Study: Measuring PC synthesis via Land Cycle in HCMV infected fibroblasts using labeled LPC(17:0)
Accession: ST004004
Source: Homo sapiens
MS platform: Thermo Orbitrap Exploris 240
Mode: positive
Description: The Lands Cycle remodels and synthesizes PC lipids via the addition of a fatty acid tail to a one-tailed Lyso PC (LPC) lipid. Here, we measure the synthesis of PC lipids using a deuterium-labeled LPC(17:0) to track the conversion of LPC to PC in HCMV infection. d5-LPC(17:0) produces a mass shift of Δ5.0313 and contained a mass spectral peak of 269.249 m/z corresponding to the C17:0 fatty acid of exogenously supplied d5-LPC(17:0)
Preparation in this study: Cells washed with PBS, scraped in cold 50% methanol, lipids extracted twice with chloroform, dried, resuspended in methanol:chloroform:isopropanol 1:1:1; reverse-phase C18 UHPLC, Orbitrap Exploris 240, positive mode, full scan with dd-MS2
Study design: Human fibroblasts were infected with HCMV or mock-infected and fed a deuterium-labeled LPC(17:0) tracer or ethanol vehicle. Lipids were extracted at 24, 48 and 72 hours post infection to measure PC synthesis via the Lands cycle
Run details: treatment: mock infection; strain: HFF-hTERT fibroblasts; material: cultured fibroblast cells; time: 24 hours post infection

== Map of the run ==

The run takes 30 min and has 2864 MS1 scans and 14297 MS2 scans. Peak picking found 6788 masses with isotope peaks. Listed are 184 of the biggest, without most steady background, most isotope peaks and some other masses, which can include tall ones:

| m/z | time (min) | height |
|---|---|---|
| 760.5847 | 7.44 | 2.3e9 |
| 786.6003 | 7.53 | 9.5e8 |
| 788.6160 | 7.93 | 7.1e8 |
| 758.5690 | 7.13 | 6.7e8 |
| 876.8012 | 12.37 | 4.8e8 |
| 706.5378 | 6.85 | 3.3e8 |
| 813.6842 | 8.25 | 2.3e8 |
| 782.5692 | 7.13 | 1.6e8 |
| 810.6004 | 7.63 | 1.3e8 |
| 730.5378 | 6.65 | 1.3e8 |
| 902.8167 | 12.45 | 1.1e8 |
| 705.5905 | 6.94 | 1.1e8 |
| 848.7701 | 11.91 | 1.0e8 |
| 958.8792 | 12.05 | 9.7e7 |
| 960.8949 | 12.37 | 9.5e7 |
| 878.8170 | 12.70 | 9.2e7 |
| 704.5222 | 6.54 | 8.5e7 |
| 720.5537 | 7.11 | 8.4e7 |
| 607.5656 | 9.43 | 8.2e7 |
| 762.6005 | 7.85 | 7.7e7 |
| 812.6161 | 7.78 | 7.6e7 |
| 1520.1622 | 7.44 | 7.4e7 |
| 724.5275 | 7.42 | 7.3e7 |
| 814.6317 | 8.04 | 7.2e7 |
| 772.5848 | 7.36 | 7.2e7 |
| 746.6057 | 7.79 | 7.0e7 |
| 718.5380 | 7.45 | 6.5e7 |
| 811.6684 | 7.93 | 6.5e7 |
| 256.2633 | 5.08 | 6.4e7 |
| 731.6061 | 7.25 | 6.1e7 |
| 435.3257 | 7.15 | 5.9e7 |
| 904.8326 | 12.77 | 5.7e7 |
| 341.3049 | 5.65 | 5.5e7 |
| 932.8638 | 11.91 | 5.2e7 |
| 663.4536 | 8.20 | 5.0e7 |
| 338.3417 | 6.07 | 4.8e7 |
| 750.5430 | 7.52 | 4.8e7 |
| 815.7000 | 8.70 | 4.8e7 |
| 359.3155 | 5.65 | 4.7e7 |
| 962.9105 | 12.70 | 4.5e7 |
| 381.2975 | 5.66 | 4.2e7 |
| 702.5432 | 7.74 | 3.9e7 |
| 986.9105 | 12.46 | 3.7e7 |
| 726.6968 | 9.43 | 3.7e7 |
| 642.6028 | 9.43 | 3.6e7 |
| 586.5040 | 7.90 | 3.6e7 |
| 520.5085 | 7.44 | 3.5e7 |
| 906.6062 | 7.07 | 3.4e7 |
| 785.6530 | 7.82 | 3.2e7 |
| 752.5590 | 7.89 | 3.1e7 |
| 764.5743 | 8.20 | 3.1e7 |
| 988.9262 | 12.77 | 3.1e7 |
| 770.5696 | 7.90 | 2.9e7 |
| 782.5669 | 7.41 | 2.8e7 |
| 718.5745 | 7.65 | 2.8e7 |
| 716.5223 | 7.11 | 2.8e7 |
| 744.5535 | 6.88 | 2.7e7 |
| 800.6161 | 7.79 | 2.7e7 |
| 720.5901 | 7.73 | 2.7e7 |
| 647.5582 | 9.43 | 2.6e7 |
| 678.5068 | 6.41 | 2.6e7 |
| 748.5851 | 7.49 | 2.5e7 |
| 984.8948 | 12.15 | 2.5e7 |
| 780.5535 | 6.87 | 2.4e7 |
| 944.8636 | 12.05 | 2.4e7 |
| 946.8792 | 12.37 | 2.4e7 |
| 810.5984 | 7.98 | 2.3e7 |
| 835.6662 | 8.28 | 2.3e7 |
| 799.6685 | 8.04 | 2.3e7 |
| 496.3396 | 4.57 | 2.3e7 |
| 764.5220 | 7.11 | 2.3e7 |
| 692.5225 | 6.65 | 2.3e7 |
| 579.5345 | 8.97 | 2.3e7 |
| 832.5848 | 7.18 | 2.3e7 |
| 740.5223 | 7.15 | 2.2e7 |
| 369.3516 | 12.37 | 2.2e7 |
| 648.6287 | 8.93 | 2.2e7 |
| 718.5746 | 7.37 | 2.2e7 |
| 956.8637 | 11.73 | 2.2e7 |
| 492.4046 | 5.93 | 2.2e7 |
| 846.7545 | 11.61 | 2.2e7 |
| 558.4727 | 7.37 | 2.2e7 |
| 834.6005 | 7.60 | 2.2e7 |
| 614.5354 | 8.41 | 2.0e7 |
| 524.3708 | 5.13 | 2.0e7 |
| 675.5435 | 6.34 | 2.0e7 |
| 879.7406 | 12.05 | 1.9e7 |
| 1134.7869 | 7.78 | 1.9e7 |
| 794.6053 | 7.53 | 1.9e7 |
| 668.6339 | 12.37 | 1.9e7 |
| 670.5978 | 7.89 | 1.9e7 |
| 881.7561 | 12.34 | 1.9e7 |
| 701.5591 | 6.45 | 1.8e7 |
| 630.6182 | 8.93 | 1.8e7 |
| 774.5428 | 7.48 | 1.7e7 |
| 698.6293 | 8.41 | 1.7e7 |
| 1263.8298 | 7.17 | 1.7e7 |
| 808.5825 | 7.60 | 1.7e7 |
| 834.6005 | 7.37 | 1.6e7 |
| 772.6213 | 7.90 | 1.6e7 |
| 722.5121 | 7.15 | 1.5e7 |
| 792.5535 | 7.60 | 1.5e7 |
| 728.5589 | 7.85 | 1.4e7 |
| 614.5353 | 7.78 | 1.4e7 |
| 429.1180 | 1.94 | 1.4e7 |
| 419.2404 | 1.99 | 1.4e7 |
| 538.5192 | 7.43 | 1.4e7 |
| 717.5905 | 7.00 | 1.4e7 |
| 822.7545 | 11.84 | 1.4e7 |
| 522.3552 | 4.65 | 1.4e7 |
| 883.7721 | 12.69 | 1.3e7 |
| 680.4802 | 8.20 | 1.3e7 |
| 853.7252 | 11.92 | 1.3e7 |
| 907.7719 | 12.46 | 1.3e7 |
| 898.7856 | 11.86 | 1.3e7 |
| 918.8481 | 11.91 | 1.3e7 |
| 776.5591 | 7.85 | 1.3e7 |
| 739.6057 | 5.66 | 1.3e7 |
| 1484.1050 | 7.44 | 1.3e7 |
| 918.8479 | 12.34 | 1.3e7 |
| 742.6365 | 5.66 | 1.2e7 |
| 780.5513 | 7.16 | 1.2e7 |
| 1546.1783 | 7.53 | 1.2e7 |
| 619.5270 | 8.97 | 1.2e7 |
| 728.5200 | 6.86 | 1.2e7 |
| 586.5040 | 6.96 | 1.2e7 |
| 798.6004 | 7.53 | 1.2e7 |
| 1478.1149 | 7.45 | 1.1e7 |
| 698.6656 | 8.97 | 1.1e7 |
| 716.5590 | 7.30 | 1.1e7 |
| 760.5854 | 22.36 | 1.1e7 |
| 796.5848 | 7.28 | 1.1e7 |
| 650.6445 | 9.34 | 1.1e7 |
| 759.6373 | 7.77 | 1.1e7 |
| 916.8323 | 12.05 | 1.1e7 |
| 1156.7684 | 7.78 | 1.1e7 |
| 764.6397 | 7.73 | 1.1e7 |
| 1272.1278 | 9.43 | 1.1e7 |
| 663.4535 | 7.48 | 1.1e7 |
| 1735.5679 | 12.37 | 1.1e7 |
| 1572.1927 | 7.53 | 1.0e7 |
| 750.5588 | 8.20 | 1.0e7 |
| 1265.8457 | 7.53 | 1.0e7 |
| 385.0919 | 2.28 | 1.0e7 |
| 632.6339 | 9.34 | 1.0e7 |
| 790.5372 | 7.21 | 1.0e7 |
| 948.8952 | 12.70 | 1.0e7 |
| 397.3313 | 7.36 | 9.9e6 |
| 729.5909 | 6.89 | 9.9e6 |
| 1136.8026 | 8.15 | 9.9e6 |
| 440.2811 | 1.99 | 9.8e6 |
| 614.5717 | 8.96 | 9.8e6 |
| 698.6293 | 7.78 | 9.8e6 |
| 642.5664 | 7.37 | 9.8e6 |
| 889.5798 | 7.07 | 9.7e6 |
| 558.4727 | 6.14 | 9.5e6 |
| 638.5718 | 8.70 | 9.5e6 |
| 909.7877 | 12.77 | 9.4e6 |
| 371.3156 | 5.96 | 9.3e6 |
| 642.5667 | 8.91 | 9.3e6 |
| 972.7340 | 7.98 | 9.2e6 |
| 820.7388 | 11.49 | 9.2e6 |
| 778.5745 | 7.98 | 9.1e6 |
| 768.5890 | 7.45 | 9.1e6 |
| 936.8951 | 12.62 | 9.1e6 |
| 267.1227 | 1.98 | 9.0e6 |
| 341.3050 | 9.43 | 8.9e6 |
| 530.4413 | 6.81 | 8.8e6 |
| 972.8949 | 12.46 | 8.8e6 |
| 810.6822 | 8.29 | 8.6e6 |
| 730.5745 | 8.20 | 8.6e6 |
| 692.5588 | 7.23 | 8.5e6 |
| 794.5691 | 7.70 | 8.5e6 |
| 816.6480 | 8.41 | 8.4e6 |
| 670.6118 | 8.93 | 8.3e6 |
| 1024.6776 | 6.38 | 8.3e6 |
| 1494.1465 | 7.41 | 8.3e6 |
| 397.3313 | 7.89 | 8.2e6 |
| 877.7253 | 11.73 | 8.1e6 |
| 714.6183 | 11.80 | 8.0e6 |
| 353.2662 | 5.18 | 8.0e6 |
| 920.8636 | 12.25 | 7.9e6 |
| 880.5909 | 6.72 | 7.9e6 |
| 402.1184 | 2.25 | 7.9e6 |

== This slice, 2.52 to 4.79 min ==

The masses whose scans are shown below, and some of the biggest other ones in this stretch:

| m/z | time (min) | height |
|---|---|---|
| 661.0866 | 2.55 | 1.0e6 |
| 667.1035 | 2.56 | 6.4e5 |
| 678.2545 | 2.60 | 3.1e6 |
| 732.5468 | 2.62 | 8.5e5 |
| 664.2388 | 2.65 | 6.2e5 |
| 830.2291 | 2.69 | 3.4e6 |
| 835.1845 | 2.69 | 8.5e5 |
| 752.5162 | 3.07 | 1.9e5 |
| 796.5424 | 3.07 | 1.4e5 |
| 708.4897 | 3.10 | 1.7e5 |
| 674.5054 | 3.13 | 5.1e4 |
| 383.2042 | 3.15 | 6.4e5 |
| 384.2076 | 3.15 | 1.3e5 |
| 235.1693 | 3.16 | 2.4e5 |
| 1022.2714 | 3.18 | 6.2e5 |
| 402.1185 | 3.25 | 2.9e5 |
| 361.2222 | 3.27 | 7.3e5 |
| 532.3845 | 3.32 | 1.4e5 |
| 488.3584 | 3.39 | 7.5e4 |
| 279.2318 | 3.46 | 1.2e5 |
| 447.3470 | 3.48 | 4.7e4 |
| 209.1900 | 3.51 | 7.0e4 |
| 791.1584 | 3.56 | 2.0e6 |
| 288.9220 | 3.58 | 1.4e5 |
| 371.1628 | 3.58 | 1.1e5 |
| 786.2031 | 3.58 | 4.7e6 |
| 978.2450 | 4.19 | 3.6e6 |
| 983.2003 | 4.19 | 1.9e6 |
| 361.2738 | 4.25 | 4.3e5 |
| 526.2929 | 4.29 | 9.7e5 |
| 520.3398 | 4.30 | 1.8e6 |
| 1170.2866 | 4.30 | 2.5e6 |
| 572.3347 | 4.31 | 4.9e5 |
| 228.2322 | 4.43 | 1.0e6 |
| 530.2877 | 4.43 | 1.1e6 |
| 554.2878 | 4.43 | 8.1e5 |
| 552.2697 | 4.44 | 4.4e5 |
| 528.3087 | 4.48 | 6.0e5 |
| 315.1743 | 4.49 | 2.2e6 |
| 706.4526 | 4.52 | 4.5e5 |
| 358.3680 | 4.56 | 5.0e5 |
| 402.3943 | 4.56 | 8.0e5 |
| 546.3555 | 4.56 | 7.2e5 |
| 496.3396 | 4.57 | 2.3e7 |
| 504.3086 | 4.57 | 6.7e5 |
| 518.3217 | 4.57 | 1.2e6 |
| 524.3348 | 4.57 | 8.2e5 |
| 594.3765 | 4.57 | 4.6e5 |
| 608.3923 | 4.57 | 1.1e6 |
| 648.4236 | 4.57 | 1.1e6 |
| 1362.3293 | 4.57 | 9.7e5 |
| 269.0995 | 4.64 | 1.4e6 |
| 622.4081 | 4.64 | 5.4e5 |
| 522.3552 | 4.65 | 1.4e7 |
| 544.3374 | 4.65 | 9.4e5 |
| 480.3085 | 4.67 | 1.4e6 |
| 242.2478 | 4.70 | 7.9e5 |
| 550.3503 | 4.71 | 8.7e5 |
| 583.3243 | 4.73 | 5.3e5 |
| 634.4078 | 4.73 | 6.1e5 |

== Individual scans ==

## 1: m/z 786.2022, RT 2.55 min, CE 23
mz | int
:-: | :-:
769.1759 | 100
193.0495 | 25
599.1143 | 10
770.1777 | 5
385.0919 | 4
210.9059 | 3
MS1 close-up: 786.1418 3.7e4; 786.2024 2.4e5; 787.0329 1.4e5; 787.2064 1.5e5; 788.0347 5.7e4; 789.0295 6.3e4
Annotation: Likely O=C1OCCOC(=O)c2ccc(cc2)C(=O)OCCOC(=O)c2ccc(cc2)C(=O)OCCOC(=O)c2ccc(cc2)C(=O)OCCOC(=O)c2ccc1cc2 (C40H32O16, [M+NH4]+). (p = 0.72).
Annotated peaks: 193.0495 C10H9O4+ | 769.1759 C40H33O16+ loss of NH3
Ranked candidates for C40H32O16 [M+NH4]+: 0.72 O=C1OCCOC(=O)c2ccc(cc2)C(=O)OCCOC(=O)c2ccc(cc2)C(=O)OCCOC(=O)c2ccc(cc2)C(=O)OCCOC(=O)c2ccc1cc2 | 0.28 other

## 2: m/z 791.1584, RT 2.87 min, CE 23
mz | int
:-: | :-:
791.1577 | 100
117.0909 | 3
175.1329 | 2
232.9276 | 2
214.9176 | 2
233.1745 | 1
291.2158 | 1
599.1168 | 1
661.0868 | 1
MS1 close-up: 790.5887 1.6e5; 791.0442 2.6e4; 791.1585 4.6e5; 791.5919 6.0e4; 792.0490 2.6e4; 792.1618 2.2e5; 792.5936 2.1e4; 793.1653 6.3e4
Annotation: This mass peaks at the same time as that of scan 1, and the two masses fit one molecule, C40H32O16, as [M+NH4]+ there and [M+Na]+ here. So this ion is probably C40H32NaO16+.

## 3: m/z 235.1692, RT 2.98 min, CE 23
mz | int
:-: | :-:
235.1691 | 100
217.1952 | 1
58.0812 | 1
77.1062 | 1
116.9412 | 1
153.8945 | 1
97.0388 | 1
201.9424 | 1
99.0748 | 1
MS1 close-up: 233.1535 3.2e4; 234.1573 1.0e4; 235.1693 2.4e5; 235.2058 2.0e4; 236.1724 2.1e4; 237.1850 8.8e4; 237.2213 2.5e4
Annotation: Ion formula C15H23O2+; adduct and structure open. This scan alone may not settle the call.

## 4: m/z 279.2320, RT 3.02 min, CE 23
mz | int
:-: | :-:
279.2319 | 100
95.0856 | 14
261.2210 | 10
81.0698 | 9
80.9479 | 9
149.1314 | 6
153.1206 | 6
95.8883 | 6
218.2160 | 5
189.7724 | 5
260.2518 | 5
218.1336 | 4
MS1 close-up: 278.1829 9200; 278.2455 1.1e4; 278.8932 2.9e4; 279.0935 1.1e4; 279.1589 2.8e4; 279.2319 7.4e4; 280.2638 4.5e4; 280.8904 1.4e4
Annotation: Best ion formula, uncertain: C18H31O2+.

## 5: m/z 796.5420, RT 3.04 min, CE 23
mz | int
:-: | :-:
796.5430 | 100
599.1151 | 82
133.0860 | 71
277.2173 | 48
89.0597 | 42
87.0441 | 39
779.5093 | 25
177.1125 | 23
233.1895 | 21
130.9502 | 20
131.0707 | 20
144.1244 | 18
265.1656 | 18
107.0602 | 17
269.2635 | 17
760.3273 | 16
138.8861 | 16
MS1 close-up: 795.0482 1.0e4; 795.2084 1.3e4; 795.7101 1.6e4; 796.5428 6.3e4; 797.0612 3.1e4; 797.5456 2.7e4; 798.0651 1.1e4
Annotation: Ion formula C40H78NO14+; adduct and structure open.

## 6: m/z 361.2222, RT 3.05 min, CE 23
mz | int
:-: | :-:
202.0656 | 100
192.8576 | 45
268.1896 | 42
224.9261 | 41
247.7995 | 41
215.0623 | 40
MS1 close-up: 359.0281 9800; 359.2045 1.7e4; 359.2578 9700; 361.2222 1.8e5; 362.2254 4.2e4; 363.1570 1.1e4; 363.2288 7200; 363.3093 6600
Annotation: Ion formula C18H33O7+; adduct and structure open. Another ion of the same compound would help confirm this. Much of the strong signal is not assigned to this ion.

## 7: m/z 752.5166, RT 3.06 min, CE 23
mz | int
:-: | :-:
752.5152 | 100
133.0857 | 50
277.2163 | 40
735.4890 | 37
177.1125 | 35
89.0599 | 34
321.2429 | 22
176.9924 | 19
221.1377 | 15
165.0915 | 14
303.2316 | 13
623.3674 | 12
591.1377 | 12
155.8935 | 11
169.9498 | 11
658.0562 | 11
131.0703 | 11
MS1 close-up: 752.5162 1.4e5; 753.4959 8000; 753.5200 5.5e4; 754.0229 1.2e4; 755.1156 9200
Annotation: C38H74NO13+; most likely C38H70O13 as [M+NH4]+. No structure assigned. (p = 0.91).
Annotated peaks: 89.0599 C4H9O2+ | 131.0703 C6H11O3+ | 133.0857 C6H13O3+ | 165.0915 C10H13O2+ | 177.1125 C8H17O4+ | 221.1377 C10H21O5+ | 277.2163 C18H29O2+ | 303.2316 C20H31O2+ | 321.2429 C20H33O3+ | 735.4890 C38H71O13+ loss of NH3 | 752.5152 precursor
Ranked candidates for C38H70O13 [M+NH4]+: 0.43 CC(C)(C)CC(C)(C)c1ccc(OCCOCCOCCOCCOCCOCCOCCOCCOCCOCCOCCOCCO)cc1 | 0.32 CCCCCCCCc1ccc(OCCOCCOCCOCCOCCOCCOCCOCCOCCOCCOCCOCCO)cc1 | 0.25 other

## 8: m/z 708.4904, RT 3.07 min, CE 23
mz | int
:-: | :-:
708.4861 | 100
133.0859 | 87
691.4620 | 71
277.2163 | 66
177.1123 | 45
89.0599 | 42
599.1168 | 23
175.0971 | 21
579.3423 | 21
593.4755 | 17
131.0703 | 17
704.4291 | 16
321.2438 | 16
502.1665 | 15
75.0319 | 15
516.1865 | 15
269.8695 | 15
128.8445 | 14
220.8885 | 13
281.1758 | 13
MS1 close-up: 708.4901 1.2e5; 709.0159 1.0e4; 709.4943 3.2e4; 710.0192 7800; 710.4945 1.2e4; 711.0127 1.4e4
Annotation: [M+NH4]+ of C36H66O12; a weak lead is Octoxynol-11, CC(C)(C)CC(C)(C)c1ccc(OCCOCCOCCOCCOCCOCCOCCOCCOCCOCCOCCO)cc1 or something close to it. (p = 0.50).
Annotated peaks: 89.0599 C4H9O2+ | 131.0703 C6H11O3+ | 133.0859 C6H13O3+ | 175.0971 C8H15O4+ | 177.1123 C8H17O4+ | 277.2163 C18H29O2+ | 691.4620 C36H67O12+ loss of NH3 | 708.4861 precursor
Ranked candidates for C36H66O12 [M+NH4]+: 0.43 Octoxynol-11, CC(C)(C)CC(C)(C)c1ccc(OCCOCCOCCOCCOCCOCCOCCOCCOCCOCCOCCO)cc1 | 0.29 CCCCCCCCc1ccc(OCCOCCOCCOCCOCCOCCOCCOCCOCCOCCOCCO)cc1 | 0.28 other

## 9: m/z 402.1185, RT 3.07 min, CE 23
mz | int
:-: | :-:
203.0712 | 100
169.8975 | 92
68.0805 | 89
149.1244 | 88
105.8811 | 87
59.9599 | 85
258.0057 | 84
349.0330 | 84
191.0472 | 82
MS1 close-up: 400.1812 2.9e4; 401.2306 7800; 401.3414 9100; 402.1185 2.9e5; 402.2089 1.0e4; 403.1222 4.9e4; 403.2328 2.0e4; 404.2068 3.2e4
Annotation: Best ion formula, uncertain: C20H20NO8+. Another ion of the same compound would help confirm this. Much of the strong signal is not assigned to this ion.

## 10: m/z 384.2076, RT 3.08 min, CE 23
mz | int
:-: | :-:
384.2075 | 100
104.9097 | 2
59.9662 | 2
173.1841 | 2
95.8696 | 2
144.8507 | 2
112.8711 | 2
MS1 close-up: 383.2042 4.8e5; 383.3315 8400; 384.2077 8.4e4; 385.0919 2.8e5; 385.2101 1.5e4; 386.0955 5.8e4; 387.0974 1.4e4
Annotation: Best ion formula, uncertain: C18H32NaO7+. The selected precursor is its M+1 isotope peak.

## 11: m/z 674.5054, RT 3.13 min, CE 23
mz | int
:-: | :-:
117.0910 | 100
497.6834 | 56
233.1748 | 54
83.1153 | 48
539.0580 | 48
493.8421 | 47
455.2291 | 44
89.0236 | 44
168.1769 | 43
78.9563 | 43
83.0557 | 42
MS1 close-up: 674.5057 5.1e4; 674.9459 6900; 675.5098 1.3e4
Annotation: Ion formula C33H72NO12+; adduct and structure open. This scan alone may not settle the call. Much of the strong signal is not assigned to this ion.

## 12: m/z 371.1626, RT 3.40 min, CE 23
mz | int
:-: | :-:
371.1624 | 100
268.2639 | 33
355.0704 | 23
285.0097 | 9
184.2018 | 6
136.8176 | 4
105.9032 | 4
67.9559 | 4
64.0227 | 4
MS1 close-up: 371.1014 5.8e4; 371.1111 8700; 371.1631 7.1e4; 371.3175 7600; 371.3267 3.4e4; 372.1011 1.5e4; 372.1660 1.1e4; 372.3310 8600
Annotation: Likely siloxane background ion. (p = 0.95) The spectrum may be mixed.

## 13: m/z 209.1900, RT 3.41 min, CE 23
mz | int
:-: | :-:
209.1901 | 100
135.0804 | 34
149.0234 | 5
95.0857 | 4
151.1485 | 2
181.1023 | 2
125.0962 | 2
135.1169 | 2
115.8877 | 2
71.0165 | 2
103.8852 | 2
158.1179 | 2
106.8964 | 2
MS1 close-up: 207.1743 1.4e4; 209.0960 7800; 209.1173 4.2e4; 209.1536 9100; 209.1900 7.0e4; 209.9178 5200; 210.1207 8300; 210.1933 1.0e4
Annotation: Best ion formula, uncertain: C14H25O+. This scan alone may not settle the call.

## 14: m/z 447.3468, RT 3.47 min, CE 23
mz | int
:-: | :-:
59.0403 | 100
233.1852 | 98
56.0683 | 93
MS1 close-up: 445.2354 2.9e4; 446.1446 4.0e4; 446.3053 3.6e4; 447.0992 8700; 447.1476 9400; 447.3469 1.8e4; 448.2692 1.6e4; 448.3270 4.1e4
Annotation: Best ion formula, uncertain: C28H47O4+. Much of the strong signal is not assigned to this ion.

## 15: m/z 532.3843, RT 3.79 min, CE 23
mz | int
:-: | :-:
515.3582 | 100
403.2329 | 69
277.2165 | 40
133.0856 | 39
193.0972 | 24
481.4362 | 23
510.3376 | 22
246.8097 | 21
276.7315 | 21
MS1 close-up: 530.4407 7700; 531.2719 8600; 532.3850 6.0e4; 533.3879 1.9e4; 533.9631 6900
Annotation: Tentatively CC(C)(C)CC(C)(C)c1ccc(OCCOCCOCCOCCOCCOCCOCCO)cc1 (C28H50O8, [M+NH4]+). (p = 0.68).
Annotated peaks: 277.2165 C18H29O2+ | 403.2329 C20H35O8+ | 515.3582 C28H51O8+ loss of NH3
Ranked candidates for C28H50O8 [M+NH4]+: 0.68 CC(C)(C)CC(C)(C)c1ccc(OCCOCCOCCOCCOCCOCCOCCO)cc1 | 0.05 CCCCCC(C)(C)c1ccc(OCCOCCOCCOCCOCCOCCOCCO)cc1 | 0.27 other

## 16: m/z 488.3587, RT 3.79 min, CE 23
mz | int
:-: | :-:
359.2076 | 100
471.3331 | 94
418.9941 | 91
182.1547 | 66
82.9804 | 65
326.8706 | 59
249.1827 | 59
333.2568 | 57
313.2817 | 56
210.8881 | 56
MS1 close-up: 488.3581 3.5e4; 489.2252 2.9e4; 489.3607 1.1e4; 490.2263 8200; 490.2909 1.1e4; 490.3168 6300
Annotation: Best ion formula, uncertain: C26H50NO7+. This scan alone may not settle the call.

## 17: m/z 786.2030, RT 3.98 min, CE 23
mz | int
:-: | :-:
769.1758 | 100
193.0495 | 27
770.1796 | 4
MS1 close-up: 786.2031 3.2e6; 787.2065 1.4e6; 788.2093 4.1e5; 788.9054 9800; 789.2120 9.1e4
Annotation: Likely O=C1OCCOC(=O)c2ccc(cc2)C(=O)OCCOC(=O)c2ccc(cc2)C(=O)OCCOC(=O)c2ccc(cc2)C(=O)OCCOC(=O)c2ccc1cc2 (C40H32O16, [M+NH4]+). (p = 0.72).
Annotated peaks: 193.0495 C10H9O4+ | 769.1758 C40H33O16+ loss of NH3
Ranked candidates for C40H32O16 [M+NH4]+: 0.72 O=C1OCCOC(=O)c2ccc(cc2)C(=O)OCCOC(=O)c2ccc(cc2)C(=O)OCCOC(=O)c2ccc(cc2)C(=O)OCCOC(=O)c2ccc1cc2 | 0.28 other

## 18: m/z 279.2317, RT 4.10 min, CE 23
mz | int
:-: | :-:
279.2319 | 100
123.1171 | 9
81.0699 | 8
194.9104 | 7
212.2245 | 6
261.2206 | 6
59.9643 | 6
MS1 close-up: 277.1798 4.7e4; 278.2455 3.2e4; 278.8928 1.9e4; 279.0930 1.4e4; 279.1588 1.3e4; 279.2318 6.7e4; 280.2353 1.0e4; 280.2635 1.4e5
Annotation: A weak lead: FA 18:3, C18H30O2, [M+H]+. (p = 0.53).
Annotated peaks: 81.0699 C6H9+ | 123.1171 C9H15+ | 261.2206 C18H29O+ loss of H2O | 279.2319 precursor

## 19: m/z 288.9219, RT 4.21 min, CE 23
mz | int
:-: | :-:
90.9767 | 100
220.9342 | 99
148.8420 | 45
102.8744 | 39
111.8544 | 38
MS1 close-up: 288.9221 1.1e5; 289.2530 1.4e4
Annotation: Likely inorganic or metal-containing ion. (p = 0.65)

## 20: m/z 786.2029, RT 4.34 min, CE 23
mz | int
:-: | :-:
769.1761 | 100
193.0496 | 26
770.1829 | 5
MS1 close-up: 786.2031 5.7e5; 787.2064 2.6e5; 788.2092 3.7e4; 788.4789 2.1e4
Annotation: Likely O=C1OCCOC(=O)c2ccc(cc2)C(=O)OCCOC(=O)c2ccc(cc2)C(=O)OCCOC(=O)c2ccc(cc2)C(=O)OCCOC(=O)c2ccc1cc2 (C40H32O16, [M+NH4]+). (p = 0.72).
Annotated peaks: 193.0496 C10H9O4+ | 769.1761 C40H33O16+ loss of NH3
Ranked candidates for C40H32O16 [M+NH4]+: 0.72 O=C1OCCOC(=O)c2ccc(cc2)C(=O)OCCOC(=O)c2ccc(cc2)C(=O)OCCOC(=O)c2ccc(cc2)C(=O)OCCOC(=O)c2ccc1cc2 | 0.28 other

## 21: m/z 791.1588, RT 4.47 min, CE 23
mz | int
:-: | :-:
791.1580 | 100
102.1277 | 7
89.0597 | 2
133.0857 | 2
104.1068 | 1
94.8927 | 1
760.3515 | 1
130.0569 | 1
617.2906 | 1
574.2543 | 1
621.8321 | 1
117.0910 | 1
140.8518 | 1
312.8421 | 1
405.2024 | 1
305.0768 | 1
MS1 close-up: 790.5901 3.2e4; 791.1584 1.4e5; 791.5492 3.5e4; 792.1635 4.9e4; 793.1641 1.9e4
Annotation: This mass peaks at the same time as that of scan 1, and together they fit one molecule, C40H32O16, as [M+NH4]+ there and [M+Na]+ here. That would make the ion C40H32NaO16+.

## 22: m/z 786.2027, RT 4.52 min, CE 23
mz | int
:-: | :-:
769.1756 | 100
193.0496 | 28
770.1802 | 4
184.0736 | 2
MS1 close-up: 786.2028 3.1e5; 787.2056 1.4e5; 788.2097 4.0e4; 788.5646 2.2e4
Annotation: Likely O=C1OCCOC(=O)c2ccc(cc2)C(=O)OCCOC(=O)c2ccc(cc2)C(=O)OCCOC(=O)c2ccc(cc2)C(=O)OCCOC(=O)c2ccc1cc2 (C40H32O16, [M+NH4]+). (p = 0.72).
Annotated peaks: 193.0496 C10H9O4+ | 769.1756 C40H33O16+ loss of NH3
Ranked candidates for C40H32O16 [M+NH4]+: 0.72 O=C1OCCOC(=O)c2ccc(cc2)C(=O)OCCOC(=O)c2ccc(cc2)C(=O)OCCOC(=O)c2ccc(cc2)C(=O)OCCOC(=O)c2ccc1cc2 | 0.28 other

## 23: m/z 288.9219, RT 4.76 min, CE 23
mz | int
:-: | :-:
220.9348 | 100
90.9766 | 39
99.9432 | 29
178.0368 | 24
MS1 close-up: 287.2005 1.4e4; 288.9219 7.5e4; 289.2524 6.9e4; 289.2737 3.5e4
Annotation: Likely inorganic or metal-containing ion. (p = 0.65) The spectrum may be mixed.

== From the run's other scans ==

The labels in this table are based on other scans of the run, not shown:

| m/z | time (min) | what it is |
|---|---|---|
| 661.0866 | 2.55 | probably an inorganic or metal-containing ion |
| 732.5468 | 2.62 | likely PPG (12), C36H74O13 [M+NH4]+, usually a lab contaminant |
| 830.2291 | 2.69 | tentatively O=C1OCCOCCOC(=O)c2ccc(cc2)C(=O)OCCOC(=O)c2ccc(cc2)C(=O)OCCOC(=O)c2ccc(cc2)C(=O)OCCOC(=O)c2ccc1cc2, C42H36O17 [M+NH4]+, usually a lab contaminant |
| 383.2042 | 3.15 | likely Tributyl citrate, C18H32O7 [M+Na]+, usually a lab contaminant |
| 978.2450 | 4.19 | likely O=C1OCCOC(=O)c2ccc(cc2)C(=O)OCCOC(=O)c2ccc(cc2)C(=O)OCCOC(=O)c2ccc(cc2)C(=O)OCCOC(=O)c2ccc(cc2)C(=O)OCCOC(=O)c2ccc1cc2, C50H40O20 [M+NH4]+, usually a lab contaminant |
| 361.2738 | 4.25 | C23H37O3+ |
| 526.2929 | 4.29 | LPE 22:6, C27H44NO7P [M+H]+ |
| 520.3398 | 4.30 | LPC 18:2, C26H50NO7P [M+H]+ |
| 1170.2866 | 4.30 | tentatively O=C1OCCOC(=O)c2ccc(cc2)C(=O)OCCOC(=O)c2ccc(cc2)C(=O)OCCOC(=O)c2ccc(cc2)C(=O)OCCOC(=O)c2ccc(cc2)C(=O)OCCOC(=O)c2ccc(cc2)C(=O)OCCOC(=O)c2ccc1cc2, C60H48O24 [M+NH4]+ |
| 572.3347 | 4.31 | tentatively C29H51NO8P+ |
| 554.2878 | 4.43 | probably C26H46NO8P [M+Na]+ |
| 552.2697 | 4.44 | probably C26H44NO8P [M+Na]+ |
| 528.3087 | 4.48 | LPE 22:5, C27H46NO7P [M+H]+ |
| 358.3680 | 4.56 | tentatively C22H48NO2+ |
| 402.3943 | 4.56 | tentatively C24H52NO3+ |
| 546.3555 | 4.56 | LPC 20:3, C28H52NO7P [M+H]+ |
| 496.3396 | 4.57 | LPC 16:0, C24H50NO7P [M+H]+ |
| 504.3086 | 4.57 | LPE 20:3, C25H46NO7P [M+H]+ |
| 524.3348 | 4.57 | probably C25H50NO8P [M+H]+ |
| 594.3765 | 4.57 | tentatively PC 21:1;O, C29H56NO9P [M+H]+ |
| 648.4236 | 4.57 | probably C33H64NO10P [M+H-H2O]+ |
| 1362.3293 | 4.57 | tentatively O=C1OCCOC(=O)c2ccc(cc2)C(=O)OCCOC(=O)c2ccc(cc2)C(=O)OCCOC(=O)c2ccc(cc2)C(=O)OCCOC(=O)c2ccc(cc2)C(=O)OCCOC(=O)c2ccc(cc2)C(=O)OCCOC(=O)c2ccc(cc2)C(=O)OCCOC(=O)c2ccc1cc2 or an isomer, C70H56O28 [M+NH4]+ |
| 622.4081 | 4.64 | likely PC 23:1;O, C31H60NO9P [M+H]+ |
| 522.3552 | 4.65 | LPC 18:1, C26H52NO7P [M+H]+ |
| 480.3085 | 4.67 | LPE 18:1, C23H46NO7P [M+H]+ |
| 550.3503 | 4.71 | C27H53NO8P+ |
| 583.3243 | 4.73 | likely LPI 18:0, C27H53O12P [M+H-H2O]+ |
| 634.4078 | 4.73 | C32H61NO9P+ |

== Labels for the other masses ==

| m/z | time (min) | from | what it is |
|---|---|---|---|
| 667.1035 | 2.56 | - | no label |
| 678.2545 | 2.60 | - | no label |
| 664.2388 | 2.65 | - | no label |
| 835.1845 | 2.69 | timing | probably [M+Na]+ of the molecule that gives 830.2291 (C42H36O17), usually a lab contaminant |
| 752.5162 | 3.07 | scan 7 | probably C38H70O13 [M+NH4]+ |
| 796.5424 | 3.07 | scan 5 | probably C40H78NO14+ |
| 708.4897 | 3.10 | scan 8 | tentatively Octoxynol-11 or an isomer, C36H66O12 [M+NH4]+, usually a lab contaminant |
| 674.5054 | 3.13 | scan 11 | probably C33H72NO12+ (the spectrum may be mixed) |
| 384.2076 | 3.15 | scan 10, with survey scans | probably an isotope peak of 383.2042 |
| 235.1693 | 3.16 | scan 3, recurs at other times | probably C15H23O2+ (perhaps background, or a peak's tail) |
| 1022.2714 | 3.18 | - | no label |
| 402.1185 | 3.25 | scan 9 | tentatively C20H20NO8+ (the spectrum may be mixed) |
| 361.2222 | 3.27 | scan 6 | probably C18H33O7+ (the spectrum may be mixed) |
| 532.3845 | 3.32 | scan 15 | tentatively CC(C)(C)CC(C)(C)c1ccc(OCCOCCOCCOCCOCCOCCOCCO)cc1, C28H50O8 [M+NH4]+, usually a lab contaminant |
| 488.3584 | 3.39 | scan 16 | tentatively C26H50NO7+ |
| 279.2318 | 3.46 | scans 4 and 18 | tentatively FA 18:3, C18H30O2 [M+H]+ |
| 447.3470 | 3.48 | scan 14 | tentatively C28H47O4+ (the spectrum may be mixed) |
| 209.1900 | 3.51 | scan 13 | tentatively C14H25O+ |
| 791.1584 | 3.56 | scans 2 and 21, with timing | probably [M+Na]+ of the molecule that gives 786.2031 (C40H32O16), usually a lab contaminant |
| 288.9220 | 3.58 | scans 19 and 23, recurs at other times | probably an inorganic or metal-containing ion (perhaps background, or a peak's tail) |
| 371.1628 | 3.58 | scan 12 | probably a siloxane background ion |
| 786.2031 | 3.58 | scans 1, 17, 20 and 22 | likely O=C1OCCOC(=O)c2ccc(cc2)C(=O)OCCOC(=O)c2ccc(cc2)C(=O)OCCOC(=O)c2ccc(cc2)C(=O)OCCOC(=O)c2ccc1cc2, C40H32O16 [M+NH4]+, usually a lab contaminant |
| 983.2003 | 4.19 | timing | probably [M+Na]+ of the molecule that gives 978.2450 (C50H40O20), usually a lab contaminant |
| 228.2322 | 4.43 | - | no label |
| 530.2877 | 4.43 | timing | probably [M+H]+ of the molecule that gives 552.2697 (C26H44NO8P) |
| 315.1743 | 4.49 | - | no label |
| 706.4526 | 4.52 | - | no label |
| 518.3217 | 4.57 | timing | probably [M+Na]+ of the molecule that gives 496.3396 (LPC 16:0) |
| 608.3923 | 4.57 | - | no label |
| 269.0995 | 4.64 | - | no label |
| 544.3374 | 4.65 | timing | probably [M+Na]+ of the molecule that gives 522.3552 (LPC 18:1) |
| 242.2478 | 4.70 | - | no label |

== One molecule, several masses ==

- At 2.69 min, 2 masses probably come from one molecule, tentatively O=C1OCCOCCOC(=O)c2ccc(cc2)C(=O)OCCOC(=O)c2ccc(cc2)C(=O)OCCOC(=O)c2ccc(cc2)C(=O)OCCOC(=O)c2ccc1cc2 (C42H36O17), usually a lab contaminant: 830.2291 [M+NH4]+ and 835.1845 [M+Na]+.
- At 3.58 min, 2 masses probably come from one molecule, likely O=C1OCCOC(=O)c2ccc(cc2)C(=O)OCCOC(=O)c2ccc(cc2)C(=O)OCCOC(=O)c2ccc(cc2)C(=O)OCCOC(=O)c2ccc1cc2 (C40H32O16), usually a lab contaminant: 786.2031 [M+NH4]+ and 791.1584 [M+Na]+.
- At 4.19 min, 2 masses probably come from one molecule, likely O=C1OCCOC(=O)c2ccc(cc2)C(=O)OCCOC(=O)c2ccc(cc2)C(=O)OCCOC(=O)c2ccc(cc2)C(=O)OCCOC(=O)c2ccc(cc2)C(=O)OCCOC(=O)c2ccc1cc2 (C50H40O20), usually a lab contaminant: 978.2450 [M+NH4]+ and 983.2003 [M+Na]+.
- At 4.44 min, 2 masses probably come from one molecule, C26H44NO8P: 552.2697 [M+Na]+ and 530.2877 [M+H]+.
- At 4.57 min, 2 masses probably come from one molecule, LPC 16:0 (C24H50NO7P): 496.3396 [M+H]+ and 518.3217 [M+Na]+.
- At 4.65 min, 2 masses probably come from one molecule, LPC 18:1 (C26H52NO7P): 522.3552 [M+H]+ and 544.3374 [M+Na]+.